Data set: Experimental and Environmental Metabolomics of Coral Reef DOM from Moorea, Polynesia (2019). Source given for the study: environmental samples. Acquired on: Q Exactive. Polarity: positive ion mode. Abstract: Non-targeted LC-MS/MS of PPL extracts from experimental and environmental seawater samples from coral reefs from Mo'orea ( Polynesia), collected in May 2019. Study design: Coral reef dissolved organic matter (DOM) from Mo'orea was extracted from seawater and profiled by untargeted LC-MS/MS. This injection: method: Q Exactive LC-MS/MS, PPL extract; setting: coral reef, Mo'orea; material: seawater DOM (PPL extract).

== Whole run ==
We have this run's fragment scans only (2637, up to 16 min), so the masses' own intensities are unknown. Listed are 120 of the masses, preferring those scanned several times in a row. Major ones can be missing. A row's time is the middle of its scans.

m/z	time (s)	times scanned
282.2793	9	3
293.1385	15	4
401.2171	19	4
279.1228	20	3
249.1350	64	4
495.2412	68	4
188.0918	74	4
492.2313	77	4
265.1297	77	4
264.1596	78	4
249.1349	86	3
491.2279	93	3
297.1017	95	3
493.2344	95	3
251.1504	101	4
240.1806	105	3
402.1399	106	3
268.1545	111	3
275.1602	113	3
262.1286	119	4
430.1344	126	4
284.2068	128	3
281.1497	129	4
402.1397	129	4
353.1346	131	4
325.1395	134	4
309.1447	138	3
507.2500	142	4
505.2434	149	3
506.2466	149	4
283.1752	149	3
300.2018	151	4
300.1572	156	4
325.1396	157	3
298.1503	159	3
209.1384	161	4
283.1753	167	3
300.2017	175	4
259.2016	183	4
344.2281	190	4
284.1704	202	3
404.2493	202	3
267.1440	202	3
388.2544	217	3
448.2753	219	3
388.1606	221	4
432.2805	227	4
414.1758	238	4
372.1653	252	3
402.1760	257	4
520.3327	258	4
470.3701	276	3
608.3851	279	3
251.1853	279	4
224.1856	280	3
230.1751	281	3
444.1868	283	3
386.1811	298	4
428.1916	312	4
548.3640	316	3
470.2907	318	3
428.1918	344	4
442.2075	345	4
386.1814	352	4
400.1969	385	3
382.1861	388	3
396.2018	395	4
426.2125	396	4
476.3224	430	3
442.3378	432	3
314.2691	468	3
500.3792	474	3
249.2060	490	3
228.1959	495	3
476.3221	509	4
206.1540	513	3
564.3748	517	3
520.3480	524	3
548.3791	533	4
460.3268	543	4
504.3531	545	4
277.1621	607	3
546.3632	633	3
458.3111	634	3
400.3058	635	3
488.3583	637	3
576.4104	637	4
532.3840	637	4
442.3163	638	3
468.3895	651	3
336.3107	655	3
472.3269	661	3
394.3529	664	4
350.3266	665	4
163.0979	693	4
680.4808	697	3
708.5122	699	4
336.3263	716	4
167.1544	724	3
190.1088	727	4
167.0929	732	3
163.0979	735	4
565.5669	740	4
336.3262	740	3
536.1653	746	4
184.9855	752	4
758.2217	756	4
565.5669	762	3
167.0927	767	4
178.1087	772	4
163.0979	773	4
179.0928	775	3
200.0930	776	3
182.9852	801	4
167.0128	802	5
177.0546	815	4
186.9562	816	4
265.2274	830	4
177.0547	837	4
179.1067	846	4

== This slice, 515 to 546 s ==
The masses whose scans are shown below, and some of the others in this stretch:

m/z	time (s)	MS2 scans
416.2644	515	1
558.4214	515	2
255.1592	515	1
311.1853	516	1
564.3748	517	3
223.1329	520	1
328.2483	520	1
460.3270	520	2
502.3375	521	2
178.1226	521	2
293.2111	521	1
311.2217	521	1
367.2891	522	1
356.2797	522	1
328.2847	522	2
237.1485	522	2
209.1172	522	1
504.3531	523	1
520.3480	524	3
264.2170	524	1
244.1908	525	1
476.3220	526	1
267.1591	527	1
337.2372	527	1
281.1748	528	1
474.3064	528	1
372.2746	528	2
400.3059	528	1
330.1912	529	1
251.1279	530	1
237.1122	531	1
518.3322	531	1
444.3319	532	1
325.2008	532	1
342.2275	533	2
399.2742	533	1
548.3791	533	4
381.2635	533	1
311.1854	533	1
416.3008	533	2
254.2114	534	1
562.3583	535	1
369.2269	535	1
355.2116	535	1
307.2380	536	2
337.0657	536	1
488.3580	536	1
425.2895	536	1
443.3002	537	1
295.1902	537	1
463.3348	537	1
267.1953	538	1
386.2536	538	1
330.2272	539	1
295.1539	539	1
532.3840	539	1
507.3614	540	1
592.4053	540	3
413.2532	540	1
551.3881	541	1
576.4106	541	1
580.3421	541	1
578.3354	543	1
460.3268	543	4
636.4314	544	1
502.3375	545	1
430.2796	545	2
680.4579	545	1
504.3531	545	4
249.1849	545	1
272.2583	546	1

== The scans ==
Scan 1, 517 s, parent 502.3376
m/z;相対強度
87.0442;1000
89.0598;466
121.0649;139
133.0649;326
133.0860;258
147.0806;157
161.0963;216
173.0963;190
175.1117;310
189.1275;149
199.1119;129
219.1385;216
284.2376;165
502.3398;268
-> Likely formula C26H44O8 ([M+NH4]+, ion C26H48NO8+). Confidence 0.72.

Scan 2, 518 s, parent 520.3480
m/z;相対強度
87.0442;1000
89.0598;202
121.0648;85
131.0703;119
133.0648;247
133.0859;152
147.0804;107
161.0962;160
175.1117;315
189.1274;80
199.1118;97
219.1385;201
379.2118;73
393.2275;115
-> Fragments: 175.1117 C12H15O+, 87.0442 C4H7O2+. Likely formula C26H46O9 ([M+NH4]+, ion C26H50NO9+). Confidence 0.93.

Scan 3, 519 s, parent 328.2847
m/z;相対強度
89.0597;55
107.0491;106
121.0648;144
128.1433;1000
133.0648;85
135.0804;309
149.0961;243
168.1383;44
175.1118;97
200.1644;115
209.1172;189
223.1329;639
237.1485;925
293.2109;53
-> Assigned ions: 135.0804 C9H11O+, 128.1433 C8H18N+. Ion formula probably C19H38NO3+. Confidence 0.56.

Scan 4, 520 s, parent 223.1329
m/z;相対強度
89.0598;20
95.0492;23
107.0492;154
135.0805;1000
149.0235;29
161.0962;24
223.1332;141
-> Ion formula C13H19O3+; adduct and structure open. May be an in-source fragment. Confidence 1.00.

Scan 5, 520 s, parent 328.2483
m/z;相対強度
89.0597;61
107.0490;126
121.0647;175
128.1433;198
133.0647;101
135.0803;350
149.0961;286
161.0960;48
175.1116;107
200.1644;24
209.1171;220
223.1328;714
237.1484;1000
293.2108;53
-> Ion formula probably C18H34NO4+. A better scan would help confirm this. Much of the strong signal is not assigned to this ion.

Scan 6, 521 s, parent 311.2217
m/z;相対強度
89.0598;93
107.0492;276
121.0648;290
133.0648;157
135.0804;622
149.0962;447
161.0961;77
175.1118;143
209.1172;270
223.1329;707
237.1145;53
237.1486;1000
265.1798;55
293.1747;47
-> Likely formula C18H30O4 ([M+H]+, ion C18H31O4+). Confidence 0.97. Class: Benzene and substituted derivatives.

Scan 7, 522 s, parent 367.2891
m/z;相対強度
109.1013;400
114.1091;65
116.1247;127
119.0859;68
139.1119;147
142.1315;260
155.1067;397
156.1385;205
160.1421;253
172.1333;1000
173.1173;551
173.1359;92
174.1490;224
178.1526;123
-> Fragments with one fitting formula: 156.1385 C9H18NO+, 155.1067 C9H15O2+, 139.1119 C9H15O+, 119.0859 C9H11+, 109.1013 C8H13+. No formula scored well. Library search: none.

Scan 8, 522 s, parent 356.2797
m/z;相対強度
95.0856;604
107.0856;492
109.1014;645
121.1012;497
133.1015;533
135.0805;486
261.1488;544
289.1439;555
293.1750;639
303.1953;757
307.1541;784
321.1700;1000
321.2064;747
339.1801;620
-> Likely formula C20H34O4 ([M+NH4]+, ion C20H38NO4+).

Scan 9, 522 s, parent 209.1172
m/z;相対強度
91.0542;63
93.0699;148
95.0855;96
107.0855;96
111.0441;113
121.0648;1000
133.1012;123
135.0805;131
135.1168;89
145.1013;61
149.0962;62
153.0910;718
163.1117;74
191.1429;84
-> Assigned product ions: 153.0910 C9H13O2+, 135.0805 C9H11O+, 133.1012 C10H13+, 121.0648 C8H9O+, 111.0441 C6H7O2+, 93.0699 C7H9+. Ion formula C12H17O3+; adduct and structure open. Confidence 1.00.

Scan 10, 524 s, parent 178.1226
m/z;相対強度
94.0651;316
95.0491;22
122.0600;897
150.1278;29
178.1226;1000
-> Peaks explained: 122.0600 C7H8NO+, 94.0651 C6H8N+. Likely formula C11H15NO ([M+H]+, ion C11H16NO+). Confidence 0.99. Class: Benzene and substituted derivatives.

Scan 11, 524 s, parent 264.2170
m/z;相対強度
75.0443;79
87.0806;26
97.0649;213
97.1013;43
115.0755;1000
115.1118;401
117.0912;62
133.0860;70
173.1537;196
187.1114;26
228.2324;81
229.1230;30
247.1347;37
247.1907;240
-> Likely formula C13H26O4 ([M+NH4]+, ion C13H30NO4+). Confidence 0.98.

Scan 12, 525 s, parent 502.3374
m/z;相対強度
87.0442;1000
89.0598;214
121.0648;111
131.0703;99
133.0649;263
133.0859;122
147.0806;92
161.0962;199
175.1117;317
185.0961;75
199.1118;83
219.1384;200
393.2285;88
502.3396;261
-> Likely formula C26H44O8 ([M+NH4]+, ion C26H48NO8+). Confidence 0.72.

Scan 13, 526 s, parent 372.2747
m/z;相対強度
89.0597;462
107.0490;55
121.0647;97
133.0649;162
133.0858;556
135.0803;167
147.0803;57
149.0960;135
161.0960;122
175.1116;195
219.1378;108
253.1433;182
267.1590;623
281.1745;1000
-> Assigned ions: 175.1116 C12H15O+, 135.0803 C9H11O+. Likely formula C20H34O5 ([M+NH4]+, ion C20H38NO5+). Much of the strong signal is not assigned to this ion.

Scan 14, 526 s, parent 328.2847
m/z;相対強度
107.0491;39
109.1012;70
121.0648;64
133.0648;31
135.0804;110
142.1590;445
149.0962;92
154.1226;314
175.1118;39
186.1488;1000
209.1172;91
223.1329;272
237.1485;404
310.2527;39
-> Ion formula probably C19H38NO3+. Confidence 0.88.

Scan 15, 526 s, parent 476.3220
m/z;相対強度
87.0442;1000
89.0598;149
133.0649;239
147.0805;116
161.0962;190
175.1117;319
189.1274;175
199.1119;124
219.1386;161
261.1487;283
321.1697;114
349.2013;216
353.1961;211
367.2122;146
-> Fragment formulas: 175.1117 C12H15O+, 87.0442 C4H7O2+. Likely formula C24H42O8 ([M+NH4]+, ion C24H46NO8+). Confidence 0.91.

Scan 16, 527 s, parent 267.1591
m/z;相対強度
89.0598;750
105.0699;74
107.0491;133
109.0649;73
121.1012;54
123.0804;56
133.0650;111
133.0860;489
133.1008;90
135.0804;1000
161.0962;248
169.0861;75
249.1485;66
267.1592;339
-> Peaks explained: 161.0962 C11H13O+, 135.0804 C9H11O+, 107.0491 C7H7O+. Ion formula C15H23O4+; adduct and structure open. Confidence 1.00.

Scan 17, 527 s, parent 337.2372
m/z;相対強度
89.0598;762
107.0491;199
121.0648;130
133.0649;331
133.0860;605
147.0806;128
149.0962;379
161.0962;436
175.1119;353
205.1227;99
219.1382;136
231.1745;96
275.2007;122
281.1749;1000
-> Comes out with scan 13, and the two masses fit one molecule, C20H34O5, as [M+NH4]+ there and [M+H-H2O]+ here. So this ion is probably C20H33O4+.

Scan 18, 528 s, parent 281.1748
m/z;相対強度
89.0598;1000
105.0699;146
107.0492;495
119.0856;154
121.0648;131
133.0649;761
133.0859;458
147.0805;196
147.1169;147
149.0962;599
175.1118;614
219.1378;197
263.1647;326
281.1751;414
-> Assigned product ions: 175.1118 C12H15O+, 149.0962 C10H13O+, 133.0649 C9H9O+. Ion formula C16H25O4+; adduct and structure open. Confidence 0.99.

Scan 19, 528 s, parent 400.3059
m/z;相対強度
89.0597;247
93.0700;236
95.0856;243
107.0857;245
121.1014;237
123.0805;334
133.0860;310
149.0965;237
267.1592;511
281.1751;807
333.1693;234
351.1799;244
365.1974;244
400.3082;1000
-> Likely formula C22H38O5 ([M+NH4]+, ion C22H42NO5+). Confidence 0.78.

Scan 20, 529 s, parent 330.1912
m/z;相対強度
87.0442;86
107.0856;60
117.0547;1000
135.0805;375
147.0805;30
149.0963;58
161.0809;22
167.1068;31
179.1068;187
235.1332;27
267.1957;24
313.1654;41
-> Assigned ions: 135.0805 C9H11O+, 117.0547 C5H9O3+. Likely formula C16H24O6 ([M+NH4]+, ion C16H28NO6+). Confidence 0.96.

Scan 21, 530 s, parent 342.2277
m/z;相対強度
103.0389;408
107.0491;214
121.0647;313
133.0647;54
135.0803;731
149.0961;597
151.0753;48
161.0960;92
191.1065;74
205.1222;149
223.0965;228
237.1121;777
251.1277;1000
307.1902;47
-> Ion formula probably C18H32NO5+. This ion alone may not settle the call. Confidence 0.85.

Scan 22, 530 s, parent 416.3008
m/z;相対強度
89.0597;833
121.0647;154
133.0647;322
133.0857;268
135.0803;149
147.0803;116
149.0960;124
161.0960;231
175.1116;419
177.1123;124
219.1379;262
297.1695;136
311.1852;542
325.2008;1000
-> Peaks explained: 219.1379 C14H19O2+, 175.1116 C12H15O+, 161.0960 C11H13O+, 135.0803 C9H11O+, 133.0647 C9H9O+, 121.0647 C8H9O+. Likely formula C22H38O6 ([M+NH4]+, ion C22H42NO6+). Confidence 0.97.

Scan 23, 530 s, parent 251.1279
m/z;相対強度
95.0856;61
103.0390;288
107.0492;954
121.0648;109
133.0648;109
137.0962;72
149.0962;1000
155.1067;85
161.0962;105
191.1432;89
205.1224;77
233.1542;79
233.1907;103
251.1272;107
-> Ion formula C14H19O4+; adduct and structure open. Confidence 0.99.

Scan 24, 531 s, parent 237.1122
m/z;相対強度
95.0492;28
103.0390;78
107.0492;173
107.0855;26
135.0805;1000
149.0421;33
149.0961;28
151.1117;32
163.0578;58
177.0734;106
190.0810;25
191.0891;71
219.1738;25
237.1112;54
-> Assigned ions: 135.0805 C9H11O+, 107.0492 C7H7O+, 103.0390 C4H7O3+. Likely formula C13H16O4 ([M+H]+, ion C13H17O4+). Confidence 0.95.
Possible structures for C13H16O4 [M+H]+ (probability): Dihydrogalangal acetate, CCC(OC(C)=O)c1ccc(OC(C)=O)cc1, p=16%; not listed, p=84%

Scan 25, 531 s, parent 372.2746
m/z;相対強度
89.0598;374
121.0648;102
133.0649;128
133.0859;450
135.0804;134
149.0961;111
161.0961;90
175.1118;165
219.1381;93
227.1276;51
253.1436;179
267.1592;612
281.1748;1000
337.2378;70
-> Assigned ions: 175.1118 C12H15O+, 135.0804 C9H11O+. Likely formula C20H34O5 ([M+NH4]+, ion C20H38NO5+). Much of the strong signal is not assigned to this ion.

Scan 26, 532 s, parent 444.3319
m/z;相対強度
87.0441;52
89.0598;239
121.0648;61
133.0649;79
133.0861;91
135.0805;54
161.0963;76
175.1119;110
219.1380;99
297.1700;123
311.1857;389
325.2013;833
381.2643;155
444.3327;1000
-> Ion formula C24H46NO6+; adduct and structure open. A better scan would help confirm this.

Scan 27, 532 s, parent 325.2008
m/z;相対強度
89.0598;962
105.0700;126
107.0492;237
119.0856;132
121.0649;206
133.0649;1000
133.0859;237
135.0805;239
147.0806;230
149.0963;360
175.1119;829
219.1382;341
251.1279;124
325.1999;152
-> Assigned product ions: 175.1119 C12H15O+, 149.0963 C10H13O+, 133.0649 C9H9O+. Ion formula probably C18H29O5+. Confidence 0.82.

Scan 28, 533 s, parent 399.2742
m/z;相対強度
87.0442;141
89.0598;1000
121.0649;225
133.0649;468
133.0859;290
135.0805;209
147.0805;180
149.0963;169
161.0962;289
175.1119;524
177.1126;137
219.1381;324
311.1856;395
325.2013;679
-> Elutes with scan 22, and together they fit one molecule, C22H38O6, as [M+NH4]+ there and [M+H]+ here. The ion is then C22H39O6+.

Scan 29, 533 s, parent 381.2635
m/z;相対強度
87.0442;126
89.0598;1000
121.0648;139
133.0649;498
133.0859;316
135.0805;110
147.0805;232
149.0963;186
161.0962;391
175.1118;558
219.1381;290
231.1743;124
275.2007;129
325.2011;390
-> Appears at about the same time as scan 22, and the two masses fit one molecule, C22H38O6, as [M+NH4]+ there and [M+H-H2O]+ here. That would make the ion C22H37O5+.

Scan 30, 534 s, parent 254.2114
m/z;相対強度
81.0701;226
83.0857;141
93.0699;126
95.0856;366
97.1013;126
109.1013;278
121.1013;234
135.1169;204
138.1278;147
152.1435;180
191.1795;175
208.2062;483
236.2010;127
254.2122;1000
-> Ion formula C15H28NO2+; adduct and structure open. Confidence 0.99.

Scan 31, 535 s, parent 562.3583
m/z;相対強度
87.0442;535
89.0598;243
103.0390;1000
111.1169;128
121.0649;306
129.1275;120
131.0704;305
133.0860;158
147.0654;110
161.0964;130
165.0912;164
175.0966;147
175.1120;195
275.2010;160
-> Likely formula C28H48O10 ([M+NH4]+, ion C28H52NO10+). Confidence 0.94. Class: Benzene and substituted derivatives.

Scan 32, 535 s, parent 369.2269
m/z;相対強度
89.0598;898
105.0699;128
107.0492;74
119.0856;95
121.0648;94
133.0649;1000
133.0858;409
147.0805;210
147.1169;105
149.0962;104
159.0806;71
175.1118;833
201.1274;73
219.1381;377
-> Ion formula C20H33O6+; adduct and structure open. Confidence 0.95.

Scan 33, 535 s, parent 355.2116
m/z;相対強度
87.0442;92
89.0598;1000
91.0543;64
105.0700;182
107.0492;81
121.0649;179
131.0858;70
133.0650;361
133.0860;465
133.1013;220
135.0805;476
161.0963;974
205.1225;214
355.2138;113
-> Ion formula C19H31O6+; adduct and structure open. Confidence 0.93.

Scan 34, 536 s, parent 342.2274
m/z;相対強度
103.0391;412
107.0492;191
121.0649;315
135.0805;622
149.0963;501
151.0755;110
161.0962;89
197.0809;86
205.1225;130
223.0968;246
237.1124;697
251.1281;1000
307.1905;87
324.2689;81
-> Fragments with one fitting formula: 149.0963 C10H13O+, 135.0805 C9H11O+, 121.0649 C8H9O+, 107.0492 C7H7O+, 103.0391 C4H7O3+. Ranked ion formulas (unconfirmed): C18H32NO5+, score 0.21. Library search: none.

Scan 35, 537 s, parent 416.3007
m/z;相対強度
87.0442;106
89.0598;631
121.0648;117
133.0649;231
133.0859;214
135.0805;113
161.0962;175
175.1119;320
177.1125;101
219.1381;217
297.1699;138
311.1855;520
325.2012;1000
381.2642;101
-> Losses from the precursor: H2O + NH3 to 381.2642. Peaks explained: 219.1381 C14H19O2+, 175.1119 C12H15O+, 161.0962 C11H13O+, 135.0805 C9H11O+, 133.0649 C9H9O+, 121.0648 C8H9O+. Likely formula C22H38O6 ([M+NH4]+, ion C22H42NO6+). Confidence 0.97.

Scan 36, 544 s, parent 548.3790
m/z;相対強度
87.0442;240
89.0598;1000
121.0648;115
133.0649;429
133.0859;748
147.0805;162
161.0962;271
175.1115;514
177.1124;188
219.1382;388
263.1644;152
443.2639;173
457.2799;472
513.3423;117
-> Likely formula C28H50O9 ([M+NH4]+, ion C28H54NO9+). Confidence 0.99.

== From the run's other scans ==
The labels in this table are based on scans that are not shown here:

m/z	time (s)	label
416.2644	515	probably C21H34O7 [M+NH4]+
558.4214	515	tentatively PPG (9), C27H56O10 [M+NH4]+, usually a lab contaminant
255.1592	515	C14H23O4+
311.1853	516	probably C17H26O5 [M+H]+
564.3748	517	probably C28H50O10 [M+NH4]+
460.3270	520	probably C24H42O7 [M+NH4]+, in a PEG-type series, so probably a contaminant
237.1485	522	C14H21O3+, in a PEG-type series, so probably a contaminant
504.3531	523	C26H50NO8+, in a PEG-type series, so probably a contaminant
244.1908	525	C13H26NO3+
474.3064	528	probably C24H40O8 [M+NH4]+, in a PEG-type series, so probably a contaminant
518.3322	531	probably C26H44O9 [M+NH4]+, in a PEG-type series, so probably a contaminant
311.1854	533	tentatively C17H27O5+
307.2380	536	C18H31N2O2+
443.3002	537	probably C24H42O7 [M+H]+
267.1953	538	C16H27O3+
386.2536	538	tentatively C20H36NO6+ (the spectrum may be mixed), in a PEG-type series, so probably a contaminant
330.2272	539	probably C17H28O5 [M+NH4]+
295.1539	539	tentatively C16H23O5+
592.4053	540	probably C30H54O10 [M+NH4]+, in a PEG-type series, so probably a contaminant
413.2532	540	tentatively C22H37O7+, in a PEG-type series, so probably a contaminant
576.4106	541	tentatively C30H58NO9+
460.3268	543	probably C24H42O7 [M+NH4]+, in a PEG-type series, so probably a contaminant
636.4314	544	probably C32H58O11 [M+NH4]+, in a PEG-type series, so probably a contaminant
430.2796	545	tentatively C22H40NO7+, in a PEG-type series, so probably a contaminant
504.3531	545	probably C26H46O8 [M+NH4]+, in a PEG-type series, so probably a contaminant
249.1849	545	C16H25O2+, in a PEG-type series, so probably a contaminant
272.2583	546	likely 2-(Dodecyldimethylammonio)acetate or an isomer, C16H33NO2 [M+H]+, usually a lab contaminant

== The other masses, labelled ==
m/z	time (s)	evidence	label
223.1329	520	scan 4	C13H19O3+
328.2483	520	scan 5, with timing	probably [M+NH4]+ of the molecule that gives 311.2217 (C18H30O4)
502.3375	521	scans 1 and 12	probably C26H44O8 [M+NH4]+
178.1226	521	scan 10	probably C11H15NO [M+H]+
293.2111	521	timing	probably [M+H-H2O]+ of the molecule that gives 311.2217 (C18H30O4)
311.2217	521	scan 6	probably C18H30O4 [M+H]+
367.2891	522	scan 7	not assigned
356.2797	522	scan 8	probably C20H34O4 [M+NH4]+
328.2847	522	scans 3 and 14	tentatively C19H38NO3+
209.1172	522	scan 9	C12H17O3+
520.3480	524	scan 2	probably C26H46O9 [M+NH4]+
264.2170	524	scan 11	probably C13H26O4 [M+NH4]+
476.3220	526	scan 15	probably C24H42O8 [M+NH4]+
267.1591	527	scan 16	C15H23O4+
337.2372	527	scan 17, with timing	probably [M+H-H2O]+ of the molecule that gives 372.2746 (C20H34O5), in a PEG-type series, so probably a contaminant
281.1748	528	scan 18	C16H25O4+, in a PEG-type series, so probably a contaminant
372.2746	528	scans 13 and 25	probably C20H34O5 [M+NH4]+ (the spectrum may be mixed), in a PEG-type series, so probably a contaminant
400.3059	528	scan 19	probably C22H38O5 [M+NH4]+
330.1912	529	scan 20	probably C16H24O6 [M+NH4]+
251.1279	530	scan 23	C14H19O4+
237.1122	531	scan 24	probably C13H16O4 [M+H]+
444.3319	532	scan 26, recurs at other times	probably C24H46NO6+ (perhaps background, or a peak's tail)
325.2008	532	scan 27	tentatively C18H29O5+, in a PEG-type series, so probably a contaminant
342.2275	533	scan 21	tentatively C18H32NO5+, in a PEG-type series, so probably a contaminant
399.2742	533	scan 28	probably C22H38O6 [M+H]+
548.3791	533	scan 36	probably C28H50O9 [M+NH4]+, in a PEG-type series, so probably a contaminant
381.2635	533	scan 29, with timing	probably [M+H-H2O]+ of the molecule that gives 399.2742 (C22H38O6)
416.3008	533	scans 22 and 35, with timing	probably [M+NH4]+ of the molecule that gives 399.2742 (C22H38O6)
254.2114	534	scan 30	C15H28NO2+
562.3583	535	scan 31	probably C28H48O10 [M+NH4]+, in a PEG-type series, so probably a contaminant
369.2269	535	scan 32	C20H33O6+, in a PEG-type series, so probably a contaminant
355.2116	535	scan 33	C19H31O6+
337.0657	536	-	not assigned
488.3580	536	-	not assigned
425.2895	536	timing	probably [M+H-H2O]+ of the molecule that gives 443.3002 (C24H42O7)
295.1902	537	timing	probably [M+H-H2O]+ of the molecule that gives 330.2272 (C17H28O5)
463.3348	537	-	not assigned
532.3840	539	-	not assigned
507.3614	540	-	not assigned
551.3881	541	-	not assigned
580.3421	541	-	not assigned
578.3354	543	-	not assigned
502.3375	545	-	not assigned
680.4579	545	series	probably an ethoxylated polymer, in a series 44.026 Da apart in neutral mass

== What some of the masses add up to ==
- At 521 s, 3 masses probably come from one molecule, C18H30O4: 311.2217 [M+H]+, 328.2483 [M+NH4]+ and 293.2111 [M+H-H2O]+.
- At 528 s, 2 masses probably come from one molecule, C20H34O5, in a PEG-type series, so probably a contaminant: 372.2746 [M+NH4]+ and 337.2372 [M+H-H2O]+.
- At 533 s, 3 masses probably come from one molecule, C22H38O6: 399.2742 [M+H]+, 416.3008 [M+NH4]+ and 381.2635 [M+H-H2O]+.
- At 537 s, 2 masses probably come from one molecule, C24H42O7: 443.3002 [M+H]+ and 425.2895 [M+H-H2O]+.
- At 539 s, 2 masses probably come from one molecule, C17H28O5: 330.2272 [M+NH4]+ and 295.1902 [M+H-H2O]+.